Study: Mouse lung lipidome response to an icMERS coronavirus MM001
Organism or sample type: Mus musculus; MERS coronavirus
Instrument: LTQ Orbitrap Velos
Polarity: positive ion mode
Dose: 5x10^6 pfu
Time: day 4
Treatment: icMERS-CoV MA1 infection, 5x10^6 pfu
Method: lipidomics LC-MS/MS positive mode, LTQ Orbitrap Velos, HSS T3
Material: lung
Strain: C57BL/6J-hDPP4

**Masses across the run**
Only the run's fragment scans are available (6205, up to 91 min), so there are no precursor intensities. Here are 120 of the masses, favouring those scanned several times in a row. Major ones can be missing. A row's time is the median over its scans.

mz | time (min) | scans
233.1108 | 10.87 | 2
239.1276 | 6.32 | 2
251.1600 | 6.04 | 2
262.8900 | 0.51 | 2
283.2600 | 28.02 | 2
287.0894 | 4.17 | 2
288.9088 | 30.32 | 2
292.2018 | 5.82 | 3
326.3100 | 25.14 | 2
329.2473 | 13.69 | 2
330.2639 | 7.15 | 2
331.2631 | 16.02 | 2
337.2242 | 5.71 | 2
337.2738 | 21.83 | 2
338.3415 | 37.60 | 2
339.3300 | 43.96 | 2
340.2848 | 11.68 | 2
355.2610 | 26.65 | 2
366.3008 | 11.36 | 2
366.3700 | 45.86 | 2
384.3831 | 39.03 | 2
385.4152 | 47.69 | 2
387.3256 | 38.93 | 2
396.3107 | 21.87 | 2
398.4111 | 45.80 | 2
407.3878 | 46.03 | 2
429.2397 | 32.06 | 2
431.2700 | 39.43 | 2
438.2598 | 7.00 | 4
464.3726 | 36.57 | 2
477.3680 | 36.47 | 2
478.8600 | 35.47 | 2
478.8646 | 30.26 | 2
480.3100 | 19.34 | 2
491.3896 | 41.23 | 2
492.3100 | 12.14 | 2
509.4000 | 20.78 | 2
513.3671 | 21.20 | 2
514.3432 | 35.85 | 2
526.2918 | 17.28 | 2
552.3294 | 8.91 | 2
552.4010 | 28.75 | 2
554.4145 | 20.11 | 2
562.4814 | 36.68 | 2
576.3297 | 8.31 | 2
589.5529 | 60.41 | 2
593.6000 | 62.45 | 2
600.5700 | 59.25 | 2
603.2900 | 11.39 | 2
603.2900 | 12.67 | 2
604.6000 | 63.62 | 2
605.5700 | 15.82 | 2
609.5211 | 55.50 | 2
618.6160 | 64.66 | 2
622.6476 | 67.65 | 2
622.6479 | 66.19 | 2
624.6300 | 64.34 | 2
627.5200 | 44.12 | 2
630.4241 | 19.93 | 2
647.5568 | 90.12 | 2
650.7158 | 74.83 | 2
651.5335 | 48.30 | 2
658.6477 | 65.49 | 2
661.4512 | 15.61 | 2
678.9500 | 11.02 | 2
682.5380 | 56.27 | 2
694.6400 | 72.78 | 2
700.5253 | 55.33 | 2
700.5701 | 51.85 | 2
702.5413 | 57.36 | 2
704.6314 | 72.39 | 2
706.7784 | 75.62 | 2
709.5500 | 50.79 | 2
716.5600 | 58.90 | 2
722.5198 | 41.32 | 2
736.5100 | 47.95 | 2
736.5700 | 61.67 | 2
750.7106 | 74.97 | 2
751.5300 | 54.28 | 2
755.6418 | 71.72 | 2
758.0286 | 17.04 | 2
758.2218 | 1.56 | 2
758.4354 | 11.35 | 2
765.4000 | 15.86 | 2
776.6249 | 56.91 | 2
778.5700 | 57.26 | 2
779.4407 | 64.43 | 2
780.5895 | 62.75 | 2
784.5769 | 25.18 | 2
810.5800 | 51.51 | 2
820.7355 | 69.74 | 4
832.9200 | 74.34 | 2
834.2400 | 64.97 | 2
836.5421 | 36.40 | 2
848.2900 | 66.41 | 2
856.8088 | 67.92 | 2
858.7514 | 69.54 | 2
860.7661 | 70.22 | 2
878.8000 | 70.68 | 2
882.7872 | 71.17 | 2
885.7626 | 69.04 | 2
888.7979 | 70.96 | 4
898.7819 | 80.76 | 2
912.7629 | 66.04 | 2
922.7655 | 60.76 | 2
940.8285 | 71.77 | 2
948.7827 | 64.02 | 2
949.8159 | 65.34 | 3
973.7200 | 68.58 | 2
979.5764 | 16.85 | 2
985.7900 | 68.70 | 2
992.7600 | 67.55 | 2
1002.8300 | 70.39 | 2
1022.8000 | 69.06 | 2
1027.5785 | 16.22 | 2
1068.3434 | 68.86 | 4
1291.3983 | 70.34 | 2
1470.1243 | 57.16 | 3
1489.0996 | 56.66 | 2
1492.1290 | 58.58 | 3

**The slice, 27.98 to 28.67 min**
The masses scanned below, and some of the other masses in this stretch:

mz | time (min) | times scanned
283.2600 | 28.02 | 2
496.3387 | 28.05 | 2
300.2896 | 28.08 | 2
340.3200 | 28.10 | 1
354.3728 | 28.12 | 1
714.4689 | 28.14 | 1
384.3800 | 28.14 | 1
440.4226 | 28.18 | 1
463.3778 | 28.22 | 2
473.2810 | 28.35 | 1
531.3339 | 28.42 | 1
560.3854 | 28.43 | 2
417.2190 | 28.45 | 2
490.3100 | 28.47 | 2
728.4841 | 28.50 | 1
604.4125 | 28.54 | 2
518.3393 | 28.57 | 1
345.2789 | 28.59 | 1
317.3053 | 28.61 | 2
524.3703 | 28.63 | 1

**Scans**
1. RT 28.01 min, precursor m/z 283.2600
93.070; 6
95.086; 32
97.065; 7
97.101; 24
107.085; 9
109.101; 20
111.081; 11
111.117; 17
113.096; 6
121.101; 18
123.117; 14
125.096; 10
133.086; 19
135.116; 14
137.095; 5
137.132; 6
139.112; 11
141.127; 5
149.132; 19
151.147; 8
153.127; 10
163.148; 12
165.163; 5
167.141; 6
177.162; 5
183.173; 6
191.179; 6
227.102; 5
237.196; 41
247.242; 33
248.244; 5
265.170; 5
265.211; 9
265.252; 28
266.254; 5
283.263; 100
The ion is C18H35O2+. (p = 1.00).
Annotated peaks:
  283.263: precursor
  265.252: C18H33O+
  247.242: C18H31+
  165.163: C12H21+
  153.127: C10H17O+
  151.147: C11H19+
  149.132: C11H17+
  141.127: C9H17O+
  139.112: C9H15O+
  137.132: C10H17+
  137.095: C9H13O+
  135.116: C10H15+
  125.096: C8H13O+
  123.117: C9H15+
  121.101: C9H13+
  113.096: C7H13O+
  111.117: C8H15+
  111.081: C7H11O+
  109.101: C8H13+
  107.085: C8H11+
  97.101: C7H13+
  97.065: C6H9O+
  95.086: C7H11+
  93.070: C7H9+

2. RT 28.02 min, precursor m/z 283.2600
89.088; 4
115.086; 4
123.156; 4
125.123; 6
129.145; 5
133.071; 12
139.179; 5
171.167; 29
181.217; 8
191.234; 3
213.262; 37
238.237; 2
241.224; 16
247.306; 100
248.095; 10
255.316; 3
The ion is C18H35O2+. This scan alone may not settle the call. Much of the strong signal is not assigned to this ion.

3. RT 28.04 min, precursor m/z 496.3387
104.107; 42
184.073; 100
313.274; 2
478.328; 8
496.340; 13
Lipid: LPC 16:0 (C24H50NO7P, [M+H]+).
Annotated peaks:
  496.340: precursor
  478.328: C24H49NO6P+
  184.073: C5H15NO4P+
  104.107: C5H14NO+

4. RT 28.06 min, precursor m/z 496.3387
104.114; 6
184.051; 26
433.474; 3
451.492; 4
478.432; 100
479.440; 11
The ion is C24H51NO7P+. This scan alone may not settle the call. Much of the strong signal is not assigned to this ion.

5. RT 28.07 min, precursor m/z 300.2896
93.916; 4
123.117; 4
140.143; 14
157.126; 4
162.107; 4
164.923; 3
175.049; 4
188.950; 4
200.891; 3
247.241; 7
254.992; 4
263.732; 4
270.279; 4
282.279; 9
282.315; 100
Ion formula probably C18H38NO2+.

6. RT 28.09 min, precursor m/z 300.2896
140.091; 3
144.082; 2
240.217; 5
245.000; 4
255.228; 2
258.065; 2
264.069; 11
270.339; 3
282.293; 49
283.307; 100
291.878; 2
The ion is C18H38NO2+. Much of the strong signal is not assigned to this ion.

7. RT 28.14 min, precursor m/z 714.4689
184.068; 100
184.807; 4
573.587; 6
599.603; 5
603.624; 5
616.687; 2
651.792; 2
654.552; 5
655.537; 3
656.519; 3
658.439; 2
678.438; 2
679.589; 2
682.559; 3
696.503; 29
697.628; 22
Ion formula probably C38H69NO9P+.

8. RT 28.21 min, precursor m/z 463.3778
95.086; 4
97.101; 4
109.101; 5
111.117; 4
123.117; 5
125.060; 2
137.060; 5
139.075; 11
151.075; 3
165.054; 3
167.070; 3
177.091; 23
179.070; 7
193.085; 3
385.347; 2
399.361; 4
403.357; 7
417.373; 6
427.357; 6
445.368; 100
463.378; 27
C29H51O4+; most likely C29H50O4 as [M+H]+. No structure assigned. (p = 0.86).
Annotated peaks:
  463.378: precursor
  445.368: C29H49O3+
  427.357: C29H47O2+
  417.373: C28H49O2+
  403.357: C27H47O2+
  179.070: C10H11O3+
  177.091: C11H13O2+
  139.075: C8H11O2+
  137.060: C8H9O2+
  123.117: C9H15+
  111.117: C8H15+
  109.101: C8H13+
Ranked candidates for C29H50O4 [M+H]+:
  CC1=C(C)C(=O)C2(CCC(C)(O)CCCC(C)CCCC(C)CCCC(C)C)OC2(C)C1=O (12%)
  Alpha-Tocospiro A, CC(=O)C1(O)C(C)=C(C)C(=O)C12CCC(C)(CCCC(C)CCCC(C)CCCC(C)C)O2 (11%)
  CC1=C(CCC(C)(O)CCCC(C)CCCC(C)CCCC(C)C)C(=O)C2(C)OC2(C)C1=O (11%)
  CC(=O)C12OC(C)(CCCC(C)CCCC(C)CCCC(C)C)CCC1(O)C(=O)C(C)=C2C (5%)
  CC1=C2CCC(C)(CCCC(C)CCCC(C)CCCC(C)C)OC23OC3(C)C(C)(O)C1=O (3%)
  other (58%)

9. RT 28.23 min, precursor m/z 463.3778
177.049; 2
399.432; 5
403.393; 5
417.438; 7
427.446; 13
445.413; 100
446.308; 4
The ion is C29H51O4+. This scan alone may not settle the call. Much of the strong signal is not assigned to this ion.

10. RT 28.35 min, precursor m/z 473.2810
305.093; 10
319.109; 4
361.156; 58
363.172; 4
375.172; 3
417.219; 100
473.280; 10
C28H42O4P+; most likely C28H41O4P as [M+H]+. No structure assigned. (p = 0.92). Likely class: Organic phosphoric acids and derivatives.
Annotated peaks:
  473.280: precursor
  417.219: C24H34O4P+
  363.172: C20H28O4P+
  361.156: C20H26O4P+
  319.109: C17H20O4P+
  305.093: C16H18O4P+
Ranked candidates for C28H41O4P [M+H]+:
  CC(C)(C)c1cc2c(c(C(C)(C)C)c1)OP(=O)(O)Oc1c-2cc(C(C)(C)C)cc1C(C)(C)C (49%)
  CCCc1cc2c(c(C(C)(C)C)c1)OP(=O)(O)Oc1c(cc(CCC)cc1C(C)(C)C)CC2 (3%)
  other (48%)

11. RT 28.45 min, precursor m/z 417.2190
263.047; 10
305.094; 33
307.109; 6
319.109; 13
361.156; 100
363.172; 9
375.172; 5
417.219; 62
Precursor loses C4H8 to 361.156. Formula candidates: C24H34O4P+ 0.13. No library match.

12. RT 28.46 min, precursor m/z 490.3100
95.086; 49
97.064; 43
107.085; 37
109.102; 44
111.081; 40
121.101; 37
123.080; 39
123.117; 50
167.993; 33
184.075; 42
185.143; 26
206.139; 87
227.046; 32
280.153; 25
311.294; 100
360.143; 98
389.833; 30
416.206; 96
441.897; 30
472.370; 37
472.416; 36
Fragments with one fitting formula: 123.117 C9H15+, 121.101 C9H13+, 109.102 C8H13+, 107.085 C8H11+, 95.086 C7H11+. Formula: undetermined. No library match.

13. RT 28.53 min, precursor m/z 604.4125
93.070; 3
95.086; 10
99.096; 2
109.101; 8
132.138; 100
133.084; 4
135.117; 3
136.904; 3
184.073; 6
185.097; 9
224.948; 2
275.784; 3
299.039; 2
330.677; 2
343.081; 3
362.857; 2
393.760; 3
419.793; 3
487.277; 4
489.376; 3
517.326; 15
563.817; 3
Fragments with one fitting formula: 132.138 C7H18NO+, 109.101 C8H13+, 95.086 C7H11+. Formula: undetermined. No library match.

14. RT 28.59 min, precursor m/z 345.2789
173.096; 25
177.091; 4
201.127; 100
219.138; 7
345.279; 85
The ion is C23H37O2+. (p = 0.97).
Annotated peaks:
  345.279: precursor
  219.138: C14H19O2+
  201.127: C14H17O+
  177.091: C11H13O2+
  173.096: C12H13O+

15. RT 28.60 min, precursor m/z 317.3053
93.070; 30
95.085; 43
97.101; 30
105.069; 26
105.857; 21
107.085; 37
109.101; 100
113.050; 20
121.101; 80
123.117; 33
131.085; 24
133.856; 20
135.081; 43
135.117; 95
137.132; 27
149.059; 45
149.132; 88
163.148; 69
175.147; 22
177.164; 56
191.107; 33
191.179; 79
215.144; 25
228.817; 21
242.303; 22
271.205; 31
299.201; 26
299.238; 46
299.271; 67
A weak lead: MG O-16:0, C19H40O3, [M+H]+. (p = 0.60).
Annotated peaks:
  163.148: C12H19+
  149.132: C11H17+
  137.132: C10H17+
  135.117: C10H15+
  123.117: C9H15+
  121.101: C9H13+
  109.101: C8H13+
  107.085: C8H11+
  97.101: C7H13+
  95.085: C7H11+
  93.070: C7H9+

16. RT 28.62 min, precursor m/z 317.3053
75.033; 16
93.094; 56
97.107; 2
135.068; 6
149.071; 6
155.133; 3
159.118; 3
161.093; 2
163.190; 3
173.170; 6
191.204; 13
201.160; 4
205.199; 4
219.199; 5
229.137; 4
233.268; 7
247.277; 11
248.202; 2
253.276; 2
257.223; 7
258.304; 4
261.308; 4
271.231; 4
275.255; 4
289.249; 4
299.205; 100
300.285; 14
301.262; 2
Ion formula probably C19H41O3+. This scan alone may not settle the call. Much of the strong signal is not assigned to this ion.

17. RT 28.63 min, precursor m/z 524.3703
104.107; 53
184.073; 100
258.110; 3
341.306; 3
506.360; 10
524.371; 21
lysophosphatidylcholine; LPC 18:0; C26H54NO7P; [M+H]+.
Annotated peaks:
  524.371: precursor
  506.360: C26H53NO6P+
  184.073: C5H15NO4P+
  104.107: C5H14NO+

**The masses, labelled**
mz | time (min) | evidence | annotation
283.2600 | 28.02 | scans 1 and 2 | C18H35O2+
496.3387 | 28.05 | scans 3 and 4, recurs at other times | LPC 16:0, C24H50NO7P [M+H]+ (perhaps background, or a peak's tail)
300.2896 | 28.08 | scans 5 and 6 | tentatively C18H38NO2+
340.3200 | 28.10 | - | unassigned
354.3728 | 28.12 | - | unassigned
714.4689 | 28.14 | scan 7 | tentatively C38H69NO9P+
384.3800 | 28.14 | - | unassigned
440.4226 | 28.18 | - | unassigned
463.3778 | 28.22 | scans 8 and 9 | probably C29H50O4 [M+H]+
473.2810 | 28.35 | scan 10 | probably C28H41O4P [M+H]+
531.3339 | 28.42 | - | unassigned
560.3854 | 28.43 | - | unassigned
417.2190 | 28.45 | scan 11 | unassigned
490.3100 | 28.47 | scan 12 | unassigned
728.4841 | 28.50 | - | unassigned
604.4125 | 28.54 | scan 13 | unassigned
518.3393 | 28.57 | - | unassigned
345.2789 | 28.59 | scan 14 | C23H37O2+
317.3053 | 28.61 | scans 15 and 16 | tentatively MG O-16:0, C19H40O3 [M+H]+
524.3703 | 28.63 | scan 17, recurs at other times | LPC 18:0, C26H54NO7P [M+H]+ (perhaps background, or a peak's tail)